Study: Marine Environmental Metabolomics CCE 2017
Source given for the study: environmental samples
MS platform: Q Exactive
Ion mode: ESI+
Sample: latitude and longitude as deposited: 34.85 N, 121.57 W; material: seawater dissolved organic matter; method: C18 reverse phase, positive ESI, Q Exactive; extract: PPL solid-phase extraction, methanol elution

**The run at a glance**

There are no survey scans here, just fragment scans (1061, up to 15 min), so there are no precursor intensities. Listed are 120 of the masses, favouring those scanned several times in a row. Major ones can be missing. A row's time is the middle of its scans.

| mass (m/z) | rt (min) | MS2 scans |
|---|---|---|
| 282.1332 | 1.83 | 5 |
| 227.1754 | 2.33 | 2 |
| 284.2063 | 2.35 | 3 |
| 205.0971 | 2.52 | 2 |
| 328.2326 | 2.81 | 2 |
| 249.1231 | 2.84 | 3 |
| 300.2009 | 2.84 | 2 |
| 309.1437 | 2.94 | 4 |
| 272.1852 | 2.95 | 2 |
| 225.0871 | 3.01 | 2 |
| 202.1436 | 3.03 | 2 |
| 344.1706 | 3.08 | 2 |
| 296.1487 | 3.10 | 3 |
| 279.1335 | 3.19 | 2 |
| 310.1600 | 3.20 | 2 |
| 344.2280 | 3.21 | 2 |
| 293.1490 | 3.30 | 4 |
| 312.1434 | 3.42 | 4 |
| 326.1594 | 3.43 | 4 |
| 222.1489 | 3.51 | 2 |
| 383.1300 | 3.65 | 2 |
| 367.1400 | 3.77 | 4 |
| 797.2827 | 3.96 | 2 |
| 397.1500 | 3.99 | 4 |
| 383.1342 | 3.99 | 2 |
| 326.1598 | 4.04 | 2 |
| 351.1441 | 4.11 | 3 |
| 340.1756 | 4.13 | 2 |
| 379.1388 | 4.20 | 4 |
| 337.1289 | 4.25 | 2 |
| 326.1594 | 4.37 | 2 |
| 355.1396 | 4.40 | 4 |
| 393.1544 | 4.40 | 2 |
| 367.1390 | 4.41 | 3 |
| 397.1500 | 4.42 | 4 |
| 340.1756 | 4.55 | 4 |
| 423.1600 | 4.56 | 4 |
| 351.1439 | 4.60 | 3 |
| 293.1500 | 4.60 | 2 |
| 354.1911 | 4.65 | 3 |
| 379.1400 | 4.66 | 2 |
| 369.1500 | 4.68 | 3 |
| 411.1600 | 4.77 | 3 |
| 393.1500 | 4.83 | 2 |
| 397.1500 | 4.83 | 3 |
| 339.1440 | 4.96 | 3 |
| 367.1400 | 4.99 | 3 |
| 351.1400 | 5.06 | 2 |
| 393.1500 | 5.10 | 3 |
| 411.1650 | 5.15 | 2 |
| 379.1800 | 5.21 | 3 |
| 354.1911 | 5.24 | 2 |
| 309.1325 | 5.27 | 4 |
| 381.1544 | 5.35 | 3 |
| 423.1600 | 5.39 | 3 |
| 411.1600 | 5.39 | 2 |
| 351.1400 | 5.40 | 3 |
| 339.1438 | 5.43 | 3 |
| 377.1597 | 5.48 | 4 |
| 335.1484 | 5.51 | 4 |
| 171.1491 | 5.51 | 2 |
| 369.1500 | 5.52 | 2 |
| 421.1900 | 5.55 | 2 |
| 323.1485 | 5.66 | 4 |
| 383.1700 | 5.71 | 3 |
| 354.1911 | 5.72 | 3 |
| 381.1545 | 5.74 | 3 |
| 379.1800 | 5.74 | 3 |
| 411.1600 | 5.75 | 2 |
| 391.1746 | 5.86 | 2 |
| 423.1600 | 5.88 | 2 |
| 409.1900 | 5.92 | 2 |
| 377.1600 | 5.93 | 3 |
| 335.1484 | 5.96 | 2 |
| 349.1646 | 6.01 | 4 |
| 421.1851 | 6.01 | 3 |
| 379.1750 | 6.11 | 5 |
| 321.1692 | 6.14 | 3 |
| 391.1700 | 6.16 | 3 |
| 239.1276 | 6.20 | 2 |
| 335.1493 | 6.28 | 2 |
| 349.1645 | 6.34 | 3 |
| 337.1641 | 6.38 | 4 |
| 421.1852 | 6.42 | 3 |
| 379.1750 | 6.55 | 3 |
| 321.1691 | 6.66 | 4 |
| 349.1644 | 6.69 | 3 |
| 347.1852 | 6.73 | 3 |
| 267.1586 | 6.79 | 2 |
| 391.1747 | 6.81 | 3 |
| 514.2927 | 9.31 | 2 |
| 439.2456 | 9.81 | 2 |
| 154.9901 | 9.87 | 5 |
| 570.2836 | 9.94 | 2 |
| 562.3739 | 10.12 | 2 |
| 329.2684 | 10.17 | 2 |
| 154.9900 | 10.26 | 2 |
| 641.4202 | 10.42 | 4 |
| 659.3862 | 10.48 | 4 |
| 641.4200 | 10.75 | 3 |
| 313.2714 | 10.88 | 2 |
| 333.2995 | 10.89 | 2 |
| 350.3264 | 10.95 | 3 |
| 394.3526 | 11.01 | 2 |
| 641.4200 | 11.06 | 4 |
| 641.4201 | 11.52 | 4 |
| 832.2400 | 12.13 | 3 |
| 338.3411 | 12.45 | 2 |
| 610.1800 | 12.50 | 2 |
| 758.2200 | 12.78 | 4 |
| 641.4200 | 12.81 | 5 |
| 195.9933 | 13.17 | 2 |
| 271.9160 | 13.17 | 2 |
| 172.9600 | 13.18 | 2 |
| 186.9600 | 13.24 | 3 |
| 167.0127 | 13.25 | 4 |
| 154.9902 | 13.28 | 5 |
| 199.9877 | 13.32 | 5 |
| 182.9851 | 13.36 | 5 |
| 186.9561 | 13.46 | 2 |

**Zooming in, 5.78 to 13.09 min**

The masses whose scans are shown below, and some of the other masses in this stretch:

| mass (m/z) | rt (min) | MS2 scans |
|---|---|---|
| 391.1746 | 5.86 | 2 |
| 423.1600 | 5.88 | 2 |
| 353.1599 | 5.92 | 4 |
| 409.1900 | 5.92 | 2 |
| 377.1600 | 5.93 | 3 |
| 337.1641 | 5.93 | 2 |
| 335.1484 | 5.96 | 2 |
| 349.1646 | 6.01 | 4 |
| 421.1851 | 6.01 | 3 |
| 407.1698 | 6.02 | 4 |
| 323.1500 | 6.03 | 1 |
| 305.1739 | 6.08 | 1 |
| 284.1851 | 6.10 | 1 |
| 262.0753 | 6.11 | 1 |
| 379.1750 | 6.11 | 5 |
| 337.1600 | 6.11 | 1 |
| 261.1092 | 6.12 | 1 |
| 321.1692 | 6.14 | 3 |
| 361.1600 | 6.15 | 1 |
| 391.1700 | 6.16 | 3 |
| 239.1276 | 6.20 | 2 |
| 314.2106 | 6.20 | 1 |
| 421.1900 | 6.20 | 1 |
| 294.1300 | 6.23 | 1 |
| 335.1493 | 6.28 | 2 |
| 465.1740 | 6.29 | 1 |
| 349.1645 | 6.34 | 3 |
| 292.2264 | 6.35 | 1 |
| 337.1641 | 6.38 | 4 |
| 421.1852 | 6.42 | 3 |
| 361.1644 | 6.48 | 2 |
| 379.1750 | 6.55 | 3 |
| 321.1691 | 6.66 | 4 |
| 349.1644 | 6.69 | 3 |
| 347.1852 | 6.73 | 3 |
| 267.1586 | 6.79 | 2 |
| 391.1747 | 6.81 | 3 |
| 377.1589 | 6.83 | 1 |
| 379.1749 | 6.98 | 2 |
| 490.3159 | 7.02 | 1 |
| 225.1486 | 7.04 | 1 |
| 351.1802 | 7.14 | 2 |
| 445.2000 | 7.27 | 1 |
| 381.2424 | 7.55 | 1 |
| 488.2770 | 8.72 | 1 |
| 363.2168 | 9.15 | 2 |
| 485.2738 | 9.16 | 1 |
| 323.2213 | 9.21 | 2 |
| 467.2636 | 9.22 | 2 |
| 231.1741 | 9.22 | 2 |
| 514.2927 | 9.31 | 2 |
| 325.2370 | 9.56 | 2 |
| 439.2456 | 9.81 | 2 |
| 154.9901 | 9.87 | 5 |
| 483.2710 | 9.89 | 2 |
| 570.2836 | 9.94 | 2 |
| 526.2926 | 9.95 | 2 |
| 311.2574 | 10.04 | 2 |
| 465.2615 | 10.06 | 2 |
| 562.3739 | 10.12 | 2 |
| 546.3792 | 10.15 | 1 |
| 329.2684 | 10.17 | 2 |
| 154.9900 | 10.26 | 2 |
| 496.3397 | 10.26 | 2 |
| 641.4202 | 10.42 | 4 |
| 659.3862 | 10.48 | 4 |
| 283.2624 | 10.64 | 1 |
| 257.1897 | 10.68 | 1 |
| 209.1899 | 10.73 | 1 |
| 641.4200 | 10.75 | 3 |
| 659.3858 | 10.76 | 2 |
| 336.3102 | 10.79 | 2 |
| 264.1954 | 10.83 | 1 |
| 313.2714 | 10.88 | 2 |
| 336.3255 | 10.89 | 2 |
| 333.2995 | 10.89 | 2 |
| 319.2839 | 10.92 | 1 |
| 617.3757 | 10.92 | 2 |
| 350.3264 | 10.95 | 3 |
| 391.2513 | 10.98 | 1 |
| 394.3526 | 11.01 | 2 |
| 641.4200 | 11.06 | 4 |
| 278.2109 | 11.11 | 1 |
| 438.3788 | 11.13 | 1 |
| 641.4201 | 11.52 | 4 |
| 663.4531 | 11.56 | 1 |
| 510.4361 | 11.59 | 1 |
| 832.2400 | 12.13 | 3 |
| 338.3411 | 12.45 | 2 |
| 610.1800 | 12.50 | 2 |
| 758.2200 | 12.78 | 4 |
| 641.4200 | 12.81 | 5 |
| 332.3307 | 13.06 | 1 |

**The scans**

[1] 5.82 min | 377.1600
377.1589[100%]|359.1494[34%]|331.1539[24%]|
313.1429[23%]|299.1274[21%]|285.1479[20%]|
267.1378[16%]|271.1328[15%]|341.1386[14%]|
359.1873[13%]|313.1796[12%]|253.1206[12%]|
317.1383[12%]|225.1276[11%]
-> The ion is C20H25O7+.
Assigned peaks: 225.1276: C16H17O+ | 267.1378: C18H19O2+ | 271.1328: C17H19O3+ | 285.1479: C18H21O3+ loss of C2H4O4 | 299.1274: C18H19O4+ loss of C2H6O3 | 313.1429: C19H21O4+ loss of CH2O2 + H2O | 317.1383: C18H21O5+ loss of C2H4O2 | 331.1539: C19H23O5+ loss of CH2O2 | 341.1386: C20H21O5+ loss of 2 H2O | 359.1494: C20H23O6+ loss of H2O | 377.1589: precursor

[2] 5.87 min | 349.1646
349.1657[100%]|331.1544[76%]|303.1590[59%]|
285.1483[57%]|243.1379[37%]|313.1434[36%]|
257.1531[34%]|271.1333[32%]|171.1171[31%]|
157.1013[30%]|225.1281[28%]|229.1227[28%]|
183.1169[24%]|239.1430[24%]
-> The ion is C19H25O6+.
Assigned peaks: 157.1013: C12H13+ | 171.1171: C13H15+ | 183.1169: C14H15+ | 225.1281: C16H17O+ | 229.1227: C15H17O2+ | 239.1430: C17H19O+ | 243.1379: C16H19O2+ | 257.1531: C17H21O2+ loss of C2H4O4 | 271.1333: C17H19O3+ loss of C2H6O3 | 285.1483: C18H21O3+ loss of CH2O2 + H2O | 303.1590: C18H23O4+ loss of CH2O2 | 313.1434: C19H21O4+ loss of 2 H2O | 331.1544: C19H23O5+ loss of H2O | 349.1657: precursor

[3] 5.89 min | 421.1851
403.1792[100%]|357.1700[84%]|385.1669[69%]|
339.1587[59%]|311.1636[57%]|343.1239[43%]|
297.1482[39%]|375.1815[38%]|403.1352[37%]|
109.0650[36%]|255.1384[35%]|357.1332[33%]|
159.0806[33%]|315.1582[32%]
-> Likely formula C22H28O8 ([M+H]+, ion C22H29O8+).
Assigned peaks: 109.0650: C7H9O+ | 159.0806: C11H11O+ | 255.1384: C17H19O2+ | 297.1482: C19H21O3+ | 311.1636: C20H23O3+ | 315.1582: C19H23O4+ | 339.1587: C21H23O4+ | 357.1332: C20H21O6+ | 357.1700: C21H25O5+ loss of CH2O2 + H2O | 375.1815: C21H27O6+ loss of CH2O2

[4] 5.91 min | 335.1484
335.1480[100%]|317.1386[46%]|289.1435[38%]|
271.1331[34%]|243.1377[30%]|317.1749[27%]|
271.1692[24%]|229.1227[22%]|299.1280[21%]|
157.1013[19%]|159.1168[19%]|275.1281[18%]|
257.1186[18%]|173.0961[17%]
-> The ion is C18H23O6+.
Assigned peaks: 157.1013: C12H13+ | 159.1168: C12H15+ | 173.0961: C12H13O+ | 229.1227: C15H17O2+ | 243.1377: C16H19O2+ loss of C2H4O4 | 271.1331: C17H19O3+ loss of CH2O2 + H2O | 275.1281: C16H19O4+ loss of C2H4O2 | 289.1435: C17H21O4+ loss of CH2O2 | 299.1280: C18H19O4+ loss of 2 H2O | 317.1386: C18H21O5+ loss of H2O | 335.1480: precursor

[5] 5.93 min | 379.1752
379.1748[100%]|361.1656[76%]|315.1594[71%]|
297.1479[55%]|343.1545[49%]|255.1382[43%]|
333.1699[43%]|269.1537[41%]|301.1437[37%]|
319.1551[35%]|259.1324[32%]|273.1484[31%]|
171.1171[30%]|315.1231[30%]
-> Likely formula C20H26O7 ([M+H]+, ion C20H27O7+).
Assigned peaks: 171.1171: C13H15+ | 255.1382: C17H19O2+ | 259.1324: C16H19O3+ | 269.1537: C18H21O2+ | 273.1484: C17H21O3+ | 297.1479: C19H21O3+ | 301.1437: C18H21O4+ loss of C2H6O3 | 315.1231: C18H19O5+ | 315.1594: C19H23O4+ loss of CH2O2 + H2O | 319.1551: C18H23O5+ loss of C2H4O2 | 333.1699: C19H25O5+ loss of CH2O2 | 343.1545: C20H23O5+ loss of 2 H2O | 361.1656: C20H25O6+ loss of H2O | 379.1748: precursor

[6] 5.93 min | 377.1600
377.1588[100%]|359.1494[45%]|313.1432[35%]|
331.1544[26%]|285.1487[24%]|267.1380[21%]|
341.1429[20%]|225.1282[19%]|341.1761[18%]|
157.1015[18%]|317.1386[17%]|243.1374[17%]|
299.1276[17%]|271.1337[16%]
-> The ion is C20H25O7+.
Assigned peaks: 157.1015: C12H13+ | 225.1282: C16H17O+ | 243.1374: C16H19O2+ | 267.1380: C18H19O2+ | 271.1337: C17H19O3+ | 285.1487: C18H21O3+ loss of C2H4O4 | 299.1276: C18H19O4+ loss of C2H6O3 | 313.1432: C19H21O4+ loss of CH2O2 + H2O | 317.1386: C18H21O5+ loss of C2H4O2 | 331.1544: C19H23O5+ loss of CH2O2 | 359.1494: C20H23O6+ loss of H2O | 377.1588: precursor

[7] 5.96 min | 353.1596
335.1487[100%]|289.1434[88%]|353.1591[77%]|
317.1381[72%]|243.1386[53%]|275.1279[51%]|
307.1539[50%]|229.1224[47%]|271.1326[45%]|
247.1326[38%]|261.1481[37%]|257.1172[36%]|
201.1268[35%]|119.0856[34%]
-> Likely formula C18H24O7 ([M+H]+, ion C18H25O7+).
Assigned peaks: 119.0856: C9H11+ | 201.1268: C14H17O+ | 229.1224: C15H17O2+ | 243.1386: C16H19O2+ | 247.1326: C15H19O3+ | 257.1172: C16H17O3+ | 261.1481: C16H21O3+ loss of C2H4O4 | 271.1326: C17H19O3+ | 275.1279: C16H19O4+ loss of C2H6O3 | 289.1434: C17H21O4+ loss of CH2O2 + H2O | 307.1539: C17H23O5+ loss of CH2O2 | 317.1381: C18H21O5+ loss of 2 H2O | 335.1487: C18H23O6+ loss of H2O | 353.1591: precursor

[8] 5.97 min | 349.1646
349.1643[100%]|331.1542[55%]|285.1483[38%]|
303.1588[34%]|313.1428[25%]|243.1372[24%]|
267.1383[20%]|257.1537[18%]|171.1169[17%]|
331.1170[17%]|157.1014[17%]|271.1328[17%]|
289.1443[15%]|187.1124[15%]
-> The ion is C19H25O6+.
Assigned peaks: 157.1014: C12H13+ | 171.1169: C13H15+ | 187.1124: C13H15O+ | 243.1372: C16H19O2+ | 257.1537: C17H21O2+ loss of C2H4O4 | 267.1383: C18H19O2+ | 271.1328: C17H19O3+ loss of C2H6O3 | 285.1483: C18H21O3+ loss of CH2O2 + H2O | 289.1443: C17H21O4+ loss of C2H4O2 | 303.1588: C18H23O4+ loss of CH2O2 | 313.1428: C19H21O4+ loss of 2 H2O | 331.1542: C19H23O5+ loss of H2O | 349.1643: precursor

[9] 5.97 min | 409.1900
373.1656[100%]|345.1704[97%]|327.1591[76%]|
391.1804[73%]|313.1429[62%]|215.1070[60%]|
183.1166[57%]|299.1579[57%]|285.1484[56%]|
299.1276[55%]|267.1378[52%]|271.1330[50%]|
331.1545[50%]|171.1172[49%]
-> Reads as calcium adduct ion (CaC17H36NO5Cl+).

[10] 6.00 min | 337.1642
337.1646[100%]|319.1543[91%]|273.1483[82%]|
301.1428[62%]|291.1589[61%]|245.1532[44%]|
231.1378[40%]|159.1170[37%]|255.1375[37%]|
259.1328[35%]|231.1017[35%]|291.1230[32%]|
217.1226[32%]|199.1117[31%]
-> Likely formula C18H24O6 ([M+H]+, ion C18H25O6+).
Assigned peaks: 159.1170: C12H15+ | 199.1117: C14H15O+ | 217.1226: C14H17O2+ | 231.1017: C14H15O3+ | 231.1378: C15H19O2+ | 245.1532: C16H21O2+ loss of C2H4O4 | 255.1375: C17H19O2+ | 259.1328: C16H19O3+ loss of C2H6O3 | 273.1483: C17H21O3+ loss of CH2O2 + H2O | 291.1230: C16H19O5+ loss of C2H6O | 291.1589: C17H23O4+ loss of CH2O2 | 301.1428: C18H21O4+ loss of 2 H2O | 319.1543: C18H23O5+ loss of H2O | 337.1646: precursor

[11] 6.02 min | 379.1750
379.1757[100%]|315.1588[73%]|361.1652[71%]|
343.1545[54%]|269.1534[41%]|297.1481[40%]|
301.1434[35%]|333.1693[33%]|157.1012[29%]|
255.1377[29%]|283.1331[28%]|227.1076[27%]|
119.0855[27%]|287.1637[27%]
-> Likely formula C20H26O7 ([M+H]+, ion C20H27O7+).
Assigned peaks: 119.0855: C9H11+ | 157.1012: C12H13+ | 227.1076: C15H15O2+ | 255.1377: C17H19O2+ | 269.1534: C18H21O2+ | 283.1331: C18H19O3+ | 287.1637: C18H23O3+ loss of C2H4O4 | 297.1481: C19H21O3+ | 301.1434: C18H21O4+ loss of C2H6O3 | 315.1588: C19H23O4+ loss of CH2O2 + H2O | 333.1693: C19H25O5+ loss of CH2O2 | 343.1545: C20H23O5+ loss of 2 H2O | 361.1652: C20H25O6+ loss of H2O | 379.1757: precursor

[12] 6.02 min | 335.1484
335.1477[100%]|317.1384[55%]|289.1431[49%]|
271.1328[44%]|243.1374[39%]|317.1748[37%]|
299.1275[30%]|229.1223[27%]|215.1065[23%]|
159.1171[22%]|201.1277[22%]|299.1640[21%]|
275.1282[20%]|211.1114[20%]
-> The ion is C18H23O6+.
Assigned peaks: 159.1171: C12H15+ | 201.1277: C14H17O+ | 211.1114: C15H15O+ | 215.1065: C14H15O2+ | 229.1223: C15H17O2+ | 243.1374: C16H19O2+ loss of C2H4O4 | 271.1328: C17H19O3+ loss of CH2O2 + H2O | 275.1282: C16H19O4+ loss of C2H4O2 | 289.1431: C17H21O4+ loss of CH2O2 | 299.1275: C18H19O4+ loss of 2 H2O | 317.1384: C18H21O5+ loss of H2O | 335.1477: precursor

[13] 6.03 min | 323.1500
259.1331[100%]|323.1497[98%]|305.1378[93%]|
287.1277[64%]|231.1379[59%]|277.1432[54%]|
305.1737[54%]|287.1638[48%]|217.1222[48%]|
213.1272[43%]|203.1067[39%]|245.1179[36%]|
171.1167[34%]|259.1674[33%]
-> Likely formula C17H22O6 ([M+H]+, ion C17H23O6+).
Assigned peaks: 171.1167: C13H15+ | 203.1067: C13H15O2+ | 213.1272: C15H17O+ | 217.1222: C14H17O2+ | 231.1379: C15H19O2+ loss of C2H4O4 | 245.1179: C15H17O3+ loss of C2H6O3 | 259.1331: C16H19O3+ loss of CH2O2 + H2O | 277.1432: C16H21O4+ loss of CH2O2 | 287.1277: C17H19O4+ loss of 2 H2O | 305.1378: C17H21O5+ loss of H2O | 323.1497: precursor

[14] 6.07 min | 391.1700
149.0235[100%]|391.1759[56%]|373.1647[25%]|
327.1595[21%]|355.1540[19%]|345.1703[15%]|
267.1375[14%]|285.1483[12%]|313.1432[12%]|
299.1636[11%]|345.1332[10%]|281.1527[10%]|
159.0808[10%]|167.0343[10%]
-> Reads as calcium adduct ion (CaC16H33NO5S+).

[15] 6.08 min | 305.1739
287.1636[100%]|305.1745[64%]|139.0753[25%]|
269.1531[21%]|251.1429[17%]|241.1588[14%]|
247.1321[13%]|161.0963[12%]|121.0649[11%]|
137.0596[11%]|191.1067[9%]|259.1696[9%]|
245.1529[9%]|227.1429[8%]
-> Best ion formula, uncertain: C18H25O4+. A better scan would help confirm this.
Assigned peaks: 121.0649: C8H9O+ | 137.0596: C8H9O2+ | 139.0753: C8H11O2+ | 161.0963: C11H13O+ | 191.1067: C12H15O2+ | 227.1429: C16H19O+ loss of C2H6O3 | 241.1588: C17H21O+ loss of CH2O2 + H2O | 245.1529: C16H21O2+ loss of C2H4O2 | 247.1321: C15H19O3+ loss of C3H6O | 251.1429: C18H19O+ loss of 3 H2O | 259.1696: C17H23O2+ loss of CH2O2 | 269.1531: C18H21O2+ loss of 2 H2O | 287.1636: C18H23O3+ loss of H2O | 305.1745: precursor

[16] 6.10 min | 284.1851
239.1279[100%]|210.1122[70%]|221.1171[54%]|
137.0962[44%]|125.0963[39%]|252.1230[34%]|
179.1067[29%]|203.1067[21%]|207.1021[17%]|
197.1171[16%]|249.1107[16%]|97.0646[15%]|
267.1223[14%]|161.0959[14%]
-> Best ion formula, uncertain: C15H26NO4+.
Assigned peaks: 97.0646: C6H9O+ | 125.0963: C8H13O+ | 137.0962: C9H13O+ | 179.1067: C11H15O2+ | 197.1171: C11H17O3+ loss of C4H9NO | 203.1067: C13H15O2+ | 207.1021: C12H15O3+ | 210.1122: C11H16NO3+ loss of C4H10O | 221.1171: C13H17O3+ | 239.1279: C13H19O4+ loss of C2H7N

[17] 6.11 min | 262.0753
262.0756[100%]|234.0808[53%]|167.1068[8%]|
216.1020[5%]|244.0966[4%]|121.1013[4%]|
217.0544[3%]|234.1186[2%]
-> Likely metal adduct ion.

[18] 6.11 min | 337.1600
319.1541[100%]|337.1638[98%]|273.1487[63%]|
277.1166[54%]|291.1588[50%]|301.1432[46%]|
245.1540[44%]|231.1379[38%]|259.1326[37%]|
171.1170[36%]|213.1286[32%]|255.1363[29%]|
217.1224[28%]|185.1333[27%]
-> Reads as calcium adduct ion (CaC13H31NO4S+).

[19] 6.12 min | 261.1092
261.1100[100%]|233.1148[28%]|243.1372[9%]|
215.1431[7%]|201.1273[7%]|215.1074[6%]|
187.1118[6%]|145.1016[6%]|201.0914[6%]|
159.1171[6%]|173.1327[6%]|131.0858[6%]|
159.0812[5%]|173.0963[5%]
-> Likely formula C13H18O4 ([M+Na]+, ion C13H18NaO4+). Another ion of the same compound would help confirm this.
Assigned peaks: 131.0858: C10H11+ | 145.1016: C11H13+ | 159.0812: C11H11O+ | 159.1171: C12H15+ | 173.0963: C12H13O+ | 187.1118: C13H15O+ | 201.0914: C13H13O2+ | 233.1148: C12H18NaO3+ loss of CO | 261.1100: precursor

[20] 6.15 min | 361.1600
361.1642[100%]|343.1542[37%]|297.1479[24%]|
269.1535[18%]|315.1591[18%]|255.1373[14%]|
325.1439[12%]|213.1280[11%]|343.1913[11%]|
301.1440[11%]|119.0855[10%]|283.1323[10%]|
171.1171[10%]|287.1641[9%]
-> Small ions: 171.1171 C13H15+, 119.0855 C9H11+.

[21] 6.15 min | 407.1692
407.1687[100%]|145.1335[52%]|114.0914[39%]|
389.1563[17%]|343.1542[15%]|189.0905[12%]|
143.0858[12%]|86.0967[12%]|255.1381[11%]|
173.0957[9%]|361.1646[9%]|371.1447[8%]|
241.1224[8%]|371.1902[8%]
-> Likely metal adduct ion.

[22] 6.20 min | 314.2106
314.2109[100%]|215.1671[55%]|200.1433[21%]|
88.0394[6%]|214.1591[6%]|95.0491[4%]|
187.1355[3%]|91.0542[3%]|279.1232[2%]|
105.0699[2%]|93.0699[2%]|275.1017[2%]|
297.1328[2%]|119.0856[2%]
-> Best ion formula, uncertain: C20H28NO2+. A better scan would help confirm this.
Assigned peaks: 88.0394: C3H6NO2+ | 91.0542: C7H7+ | 95.0491: C6H7O+ | 200.1433: C14H18N+ | 214.1591: C15H20N+ | 215.1671: C15H21N+• | 314.2109: precursor

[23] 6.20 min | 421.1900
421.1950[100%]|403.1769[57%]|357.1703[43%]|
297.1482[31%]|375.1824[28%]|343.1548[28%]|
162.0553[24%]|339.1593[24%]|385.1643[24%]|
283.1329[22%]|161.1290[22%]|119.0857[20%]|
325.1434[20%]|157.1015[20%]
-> Formula candidates: C21H30N2O5P+, score 0.18. Small ions: 161.1290 C7H17N2O2+, 157.1015 C12H13+, 119.0857 C9H11+.

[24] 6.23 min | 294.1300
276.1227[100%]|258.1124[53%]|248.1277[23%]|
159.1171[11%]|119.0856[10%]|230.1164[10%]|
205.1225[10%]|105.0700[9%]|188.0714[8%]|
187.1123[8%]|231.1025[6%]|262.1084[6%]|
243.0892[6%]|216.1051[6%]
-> Small ions: 119.0856 C9H11+, 105.0700 C8H9+.

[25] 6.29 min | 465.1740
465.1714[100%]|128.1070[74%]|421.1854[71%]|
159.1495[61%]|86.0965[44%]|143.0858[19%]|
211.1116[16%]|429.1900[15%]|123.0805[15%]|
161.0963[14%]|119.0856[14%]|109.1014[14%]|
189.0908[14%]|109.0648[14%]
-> Formula candidates: C17H30N4O9P+, score 0.09. Precursor loses CO2 to 421.1854. Small ions: 159.1495 C8H19N2O+, 143.0858 C11H11+, 128.1070 C7H14NO+, 123.0805 C8H11O+, 119.0856 C9H11+, 109.1014 C8H13+, 109.0648 C7H9O+, 86.0965 C5H12N+.

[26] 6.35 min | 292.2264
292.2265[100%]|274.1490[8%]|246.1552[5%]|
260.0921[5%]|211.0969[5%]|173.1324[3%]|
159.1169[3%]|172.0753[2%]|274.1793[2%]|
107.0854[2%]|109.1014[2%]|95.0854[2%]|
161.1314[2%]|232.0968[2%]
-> Best ion formula, uncertain: C18H30NO2+. A better scan would help confirm this.

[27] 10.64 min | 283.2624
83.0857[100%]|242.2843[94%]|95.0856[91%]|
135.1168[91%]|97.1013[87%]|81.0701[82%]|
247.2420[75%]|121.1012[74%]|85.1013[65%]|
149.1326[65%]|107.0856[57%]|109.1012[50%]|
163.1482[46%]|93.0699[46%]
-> The ion is C18H35O2+.
Assigned peaks: 81.0701: C6H9+ | 83.0857: C6H11+ | 85.1013: C6H13+ | 93.0699: C7H9+ | 95.0856: C7H11+ | 97.1013: C7H13+ | 107.0856: C8H11+ | 109.1012: C8H13+ | 121.1012: C9H13+ | 135.1168: C10H15+ | 149.1326: C11H17+ | 247.2420: C18H31+ loss of 2 H2O

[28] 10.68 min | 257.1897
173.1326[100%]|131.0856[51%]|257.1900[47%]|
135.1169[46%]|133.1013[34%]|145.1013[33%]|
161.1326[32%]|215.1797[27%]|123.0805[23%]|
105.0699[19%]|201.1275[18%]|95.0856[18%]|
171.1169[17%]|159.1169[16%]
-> The ion is C18H25O+.
Assigned peaks: 95.0856: C7H11+ | 105.0699: C8H9+ | 123.0805: C8H11O+ | 131.0856: C10H11+ | 133.1013: C10H13+ | 135.1169: C10H15+ | 145.1013: C11H13+ | 159.1169: C12H15+ loss of C6H10O | 161.1326: C12H17+ loss of C6H8O | 171.1169: C13H15+ loss of C5H10O | 173.1326: C13H17+ loss of C5H8O | 201.1275: C14H17O+ loss of C4H8 | 215.1797: C16H23+ loss of C2H2O | 257.1900: precursor

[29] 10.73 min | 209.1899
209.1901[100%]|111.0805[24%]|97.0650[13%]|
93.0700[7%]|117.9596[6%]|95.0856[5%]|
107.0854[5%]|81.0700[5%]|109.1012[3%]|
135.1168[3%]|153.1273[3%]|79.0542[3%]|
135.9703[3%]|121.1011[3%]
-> The ion is C14H25O+.
Assigned peaks: 79.0542: C6H7+ | 81.0700: C6H9+ | 93.0700: C7H9+ | 95.0856: C7H11+ | 97.0650: C6H9O+ | 107.0854: C8H11+ | 109.1012: C8H13+ | 111.0805: C7H11O+ loss of C7H14 | 121.1011: C9H13+ loss of C5H12O | 135.1168: C10H15+ loss of C4H10O | 153.1273: C10H17O+ loss of C4H8 | 209.1901: precursor

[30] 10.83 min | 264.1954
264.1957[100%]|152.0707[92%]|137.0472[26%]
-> Likely formula C16H25NO2 ([M+H]+, ion C16H26NO2+). Likely class: Benzene and substituted derivatives.
Assigned peaks: 137.0472: C7H7NO2+• | 152.0707: C8H10NO2+ | 264.1957: precursor

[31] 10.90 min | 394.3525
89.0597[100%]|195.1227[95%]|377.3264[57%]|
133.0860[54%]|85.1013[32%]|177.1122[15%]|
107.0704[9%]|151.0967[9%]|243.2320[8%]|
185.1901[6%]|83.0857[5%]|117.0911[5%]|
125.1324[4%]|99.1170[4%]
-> Likely formula C21H44O5 ([M+NH4]+, ion C21H48NO5+). Likely class: Organooxygen compounds.
Assigned peaks: 83.0857: C6H11+ | 85.1013: C6H13+ | 107.0704: C4H11O3+ | 117.0911: C6H13O2+ | 151.0967: C6H15O4+ | 185.1901: C12H25O+ | 195.1227: C8H19O5+ | 377.3264: C21H45O5+ loss of NH3
Candidates for C21H44O5 [M+NH4]+, with the chance of each: 2-[2-[2-(2-tridecoxyethoxy)ethoxy]ethoxy]ethanol, CCCCCCCCCCCCCOCCOCCOCCOCCO 0.39 | 2-[2-[2-[2-(11-methyldodecoxy)ethoxy]ethoxy]ethoxy]ethanol, CC(C)CCCCCCCCCCOCCOCCOCCOCCO 0.11 | CCCCCCCCCC(C)CCOCCOCCOCCOCCO (in silico) 0.03 | something else 0.47

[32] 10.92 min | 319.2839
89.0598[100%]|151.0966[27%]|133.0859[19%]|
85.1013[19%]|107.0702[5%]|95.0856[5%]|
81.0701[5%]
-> C18H38O4, [M+H]+: Triethylene Glycol Monododecyl Ether or an isomer (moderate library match). CCCCCCCCCCCCOCCOCCOCCO Branching and double-bond position are not determined by this spectrum.
Assigned peaks: 85.1013: C6H13+ | 107.0702: C4H11O3+ | 151.0966: C6H15O4+

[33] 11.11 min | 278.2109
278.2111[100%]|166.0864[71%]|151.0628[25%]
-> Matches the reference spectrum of 2-Ethylhexyl 4-(dimethylamino)benzoate. Formula C17H27NO2, ion [M+H]+, structure CCCCC(CC)COC(=O)c1ccc(N(C)C)cc1. The isomer Terbucarb (CNC(=O)Oc1c(C(C)(C)C)cc(C)cc1C(C)(C)C) fits about as well.
Assigned peaks: 151.0628: C8H9NO2+• | 166.0864: C9H12NO2+ | 278.2111: precursor

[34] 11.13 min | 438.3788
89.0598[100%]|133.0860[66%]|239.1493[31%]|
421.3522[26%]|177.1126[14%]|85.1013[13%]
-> Likely formula C23H48O6 ([M+NH4]+, ion C23H52NO6+). Likely class: Organooxygen compounds.
Assigned peaks: 85.1013: C6H13+ | 239.1493: C10H23O6+ | 421.3522: C23H49O6+ loss of NH3

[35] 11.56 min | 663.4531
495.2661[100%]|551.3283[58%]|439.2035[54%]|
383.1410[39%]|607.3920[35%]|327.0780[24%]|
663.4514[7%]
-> Tris(2,4-di-tert-butylphenyl)phosphate, C42H63O4P, [M+H]+, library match (level 2). SMILES CC(C)(C)c1ccc(OP(=O)(Oc2ccc(C(C)(C)C)cc2C(C)(C)C)Oc2ccc(C(C)(C)C)cc2C(C)(C)C)c(C(C)(C)C)c1.
Assigned peaks: 383.1410: C22H24O4P+ | 439.2035: C26H32O4P+ | 495.2661: C30H40O4P+ | 551.3283: C34H48O4P+ | 607.3920: C38H56O4P+ loss of C4H8 | 663.4514: precursor

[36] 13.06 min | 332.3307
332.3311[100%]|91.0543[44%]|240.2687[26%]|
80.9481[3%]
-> Benzyl-dimethyl-tetradecylammonium, CCCCCCCCCCCCCC[N+](C)(C)Cc1ccccc1 or a close isomer (C23H42N, [M]+). Likely class: Benzene and substituted derivatives.
Assigned peaks: 91.0543: C7H7+ | 240.2687: C16H34N+ loss of C7H8 | 332.3311: precursor

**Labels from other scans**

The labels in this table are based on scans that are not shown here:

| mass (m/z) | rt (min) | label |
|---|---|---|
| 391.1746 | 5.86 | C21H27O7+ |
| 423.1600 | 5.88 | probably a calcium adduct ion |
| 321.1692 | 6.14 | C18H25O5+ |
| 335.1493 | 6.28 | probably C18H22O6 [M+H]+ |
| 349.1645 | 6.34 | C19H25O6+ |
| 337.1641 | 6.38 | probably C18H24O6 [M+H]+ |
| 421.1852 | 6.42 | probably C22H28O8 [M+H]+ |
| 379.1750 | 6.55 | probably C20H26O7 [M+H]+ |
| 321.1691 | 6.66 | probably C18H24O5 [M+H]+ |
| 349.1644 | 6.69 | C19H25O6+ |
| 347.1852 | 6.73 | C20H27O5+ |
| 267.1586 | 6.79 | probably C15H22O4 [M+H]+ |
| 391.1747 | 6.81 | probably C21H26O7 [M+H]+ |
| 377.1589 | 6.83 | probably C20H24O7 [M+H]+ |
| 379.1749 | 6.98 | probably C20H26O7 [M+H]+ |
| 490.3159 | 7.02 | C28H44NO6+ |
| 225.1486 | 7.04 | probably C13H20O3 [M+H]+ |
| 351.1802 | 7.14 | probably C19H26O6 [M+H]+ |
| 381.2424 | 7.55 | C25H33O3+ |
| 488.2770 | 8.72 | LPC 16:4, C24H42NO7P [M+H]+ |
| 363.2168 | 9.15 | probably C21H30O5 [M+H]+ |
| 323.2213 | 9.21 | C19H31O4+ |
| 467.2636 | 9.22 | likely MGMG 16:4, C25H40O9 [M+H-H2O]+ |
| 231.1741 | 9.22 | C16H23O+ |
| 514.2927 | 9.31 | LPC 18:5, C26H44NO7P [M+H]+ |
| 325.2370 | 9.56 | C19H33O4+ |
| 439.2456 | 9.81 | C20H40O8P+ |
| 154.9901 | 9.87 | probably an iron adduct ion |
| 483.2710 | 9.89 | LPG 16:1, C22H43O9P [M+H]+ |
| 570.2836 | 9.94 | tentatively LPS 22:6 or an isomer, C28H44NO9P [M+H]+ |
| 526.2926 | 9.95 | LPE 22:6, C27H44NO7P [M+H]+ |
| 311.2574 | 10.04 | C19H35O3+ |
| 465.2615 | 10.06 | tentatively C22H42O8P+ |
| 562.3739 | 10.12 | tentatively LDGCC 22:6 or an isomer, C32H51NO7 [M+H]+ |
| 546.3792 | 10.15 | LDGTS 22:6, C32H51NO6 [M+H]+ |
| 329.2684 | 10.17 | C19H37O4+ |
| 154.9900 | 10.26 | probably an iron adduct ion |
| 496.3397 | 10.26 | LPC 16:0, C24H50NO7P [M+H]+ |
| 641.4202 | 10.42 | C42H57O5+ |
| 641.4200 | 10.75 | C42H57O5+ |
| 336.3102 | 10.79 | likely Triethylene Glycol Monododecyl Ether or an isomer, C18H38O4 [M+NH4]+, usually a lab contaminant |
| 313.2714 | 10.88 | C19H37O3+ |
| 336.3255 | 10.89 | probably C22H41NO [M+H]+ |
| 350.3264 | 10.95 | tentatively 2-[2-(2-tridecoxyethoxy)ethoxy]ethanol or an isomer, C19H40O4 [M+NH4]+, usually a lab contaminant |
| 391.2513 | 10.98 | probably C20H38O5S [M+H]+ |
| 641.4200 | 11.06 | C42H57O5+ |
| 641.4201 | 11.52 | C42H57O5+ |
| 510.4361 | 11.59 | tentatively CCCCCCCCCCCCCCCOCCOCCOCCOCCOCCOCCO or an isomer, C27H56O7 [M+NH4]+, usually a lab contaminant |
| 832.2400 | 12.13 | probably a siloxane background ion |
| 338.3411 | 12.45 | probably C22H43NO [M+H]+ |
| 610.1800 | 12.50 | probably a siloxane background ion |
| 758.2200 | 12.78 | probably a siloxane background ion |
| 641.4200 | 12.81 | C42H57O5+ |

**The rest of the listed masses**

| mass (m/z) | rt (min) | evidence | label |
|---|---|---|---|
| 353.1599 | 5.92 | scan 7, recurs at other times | probably C18H24O7 [M+H]+ (perhaps background, or a peak's tail) |
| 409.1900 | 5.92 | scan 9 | probably a calcium adduct ion |
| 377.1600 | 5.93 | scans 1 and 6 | C20H25O7+ |
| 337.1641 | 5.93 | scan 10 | probably C18H24O6 [M+H]+ |
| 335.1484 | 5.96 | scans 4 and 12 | C18H23O6+ |
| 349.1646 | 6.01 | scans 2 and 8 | C19H25O6+ |
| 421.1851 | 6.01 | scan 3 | probably C22H28O8 [M+H]+ |
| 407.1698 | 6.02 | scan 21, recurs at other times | probably a metal adduct ion (perhaps background, or a peak's tail) |
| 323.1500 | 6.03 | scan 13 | probably C17H22O6 [M+H]+ |
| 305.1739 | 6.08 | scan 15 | tentatively C18H25O4+ |
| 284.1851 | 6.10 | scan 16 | tentatively C15H26NO4+ |
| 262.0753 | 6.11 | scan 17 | probably a metal adduct ion |
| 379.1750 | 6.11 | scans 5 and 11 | probably C20H26O7 [M+H]+ |
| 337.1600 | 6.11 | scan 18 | probably a calcium adduct ion |
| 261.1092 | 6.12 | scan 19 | probably C13H18O4 [M+Na]+ |
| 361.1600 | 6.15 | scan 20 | unassigned |
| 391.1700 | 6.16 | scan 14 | probably a calcium adduct ion |
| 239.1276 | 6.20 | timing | probably [M+H]+ of the molecule that gives 261.1092 (C13H18O4) |
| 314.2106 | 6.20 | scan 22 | tentatively C20H28NO2+ |
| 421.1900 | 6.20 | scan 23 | unassigned |
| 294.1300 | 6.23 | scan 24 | unassigned |
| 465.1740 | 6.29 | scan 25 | unassigned |
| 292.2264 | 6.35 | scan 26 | tentatively C18H30NO2+ |
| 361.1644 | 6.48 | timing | probably [M+H-H2O]+ of the molecule that gives 379.1750 (C20H26O7) |
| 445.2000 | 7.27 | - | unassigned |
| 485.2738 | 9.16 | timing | probably [M+H]+ of the molecule that gives 467.2636 (likely MGMG 16:4) |
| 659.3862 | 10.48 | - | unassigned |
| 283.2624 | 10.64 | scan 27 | C18H35O2+ |
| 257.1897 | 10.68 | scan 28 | C18H25O+ |
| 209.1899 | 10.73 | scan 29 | C14H25O+ |
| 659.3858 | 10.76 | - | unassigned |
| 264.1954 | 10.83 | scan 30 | probably C16H25NO2 [M+H]+ |
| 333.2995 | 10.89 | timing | probably [M+H]+ of the molecule that gives 350.3264 (tentatively 2-[2-(2-tridecoxyethoxy)ethoxy]ethanol or an isomer), usually a lab contaminant |
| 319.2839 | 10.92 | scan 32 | tentatively Triethylene Glycol Monododecyl Ether or an isomer, C18H38O4 [M+H]+, usually a lab contaminant |
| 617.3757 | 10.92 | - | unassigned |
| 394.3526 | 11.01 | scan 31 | probably C21H44O5 [M+NH4]+ |
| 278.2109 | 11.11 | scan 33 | putatively 2-Ethylhexyl 4-(dimethylamino)benzoate or an isomer, C17H27NO2 [M+H]+ |
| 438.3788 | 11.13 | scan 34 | probably C23H48O6 [M+NH4]+ |
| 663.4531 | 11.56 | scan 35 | putatively Tris(2,4-di-tert-butylphenyl)phosphate, C42H63O4P [M+H]+, usually a lab contaminant |
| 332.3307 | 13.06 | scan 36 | Benzyl-dimethyl-tetradecylammonium or an isomer, C23H42N [M]+, usually a lab contaminant |

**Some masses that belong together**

- At 6.12 min, 2 masses probably come from one molecule, C13H18O4: 261.1092 [M+Na]+ and 239.1276 [M+H]+.
- At 6.55 min, 2 masses probably come from one molecule, C20H26O7: 379.1750 [M+H]+ and 361.1644 [M+H-H2O]+.
- At 9.22 min, 2 masses probably come from one molecule, likely MGMG 16:4 (C25H40O9): 467.2636 [M+H-H2O]+ and 485.2738 [M+H]+.
- At 10.95 min, 2 masses probably come from one molecule, tentatively 2-[2-(2-tridecoxyethoxy)ethoxy]ethanol or an isomer (C19H40O4), usually a lab contaminant: 350.3264 [M+NH4]+ and 333.2995 [M+H]+.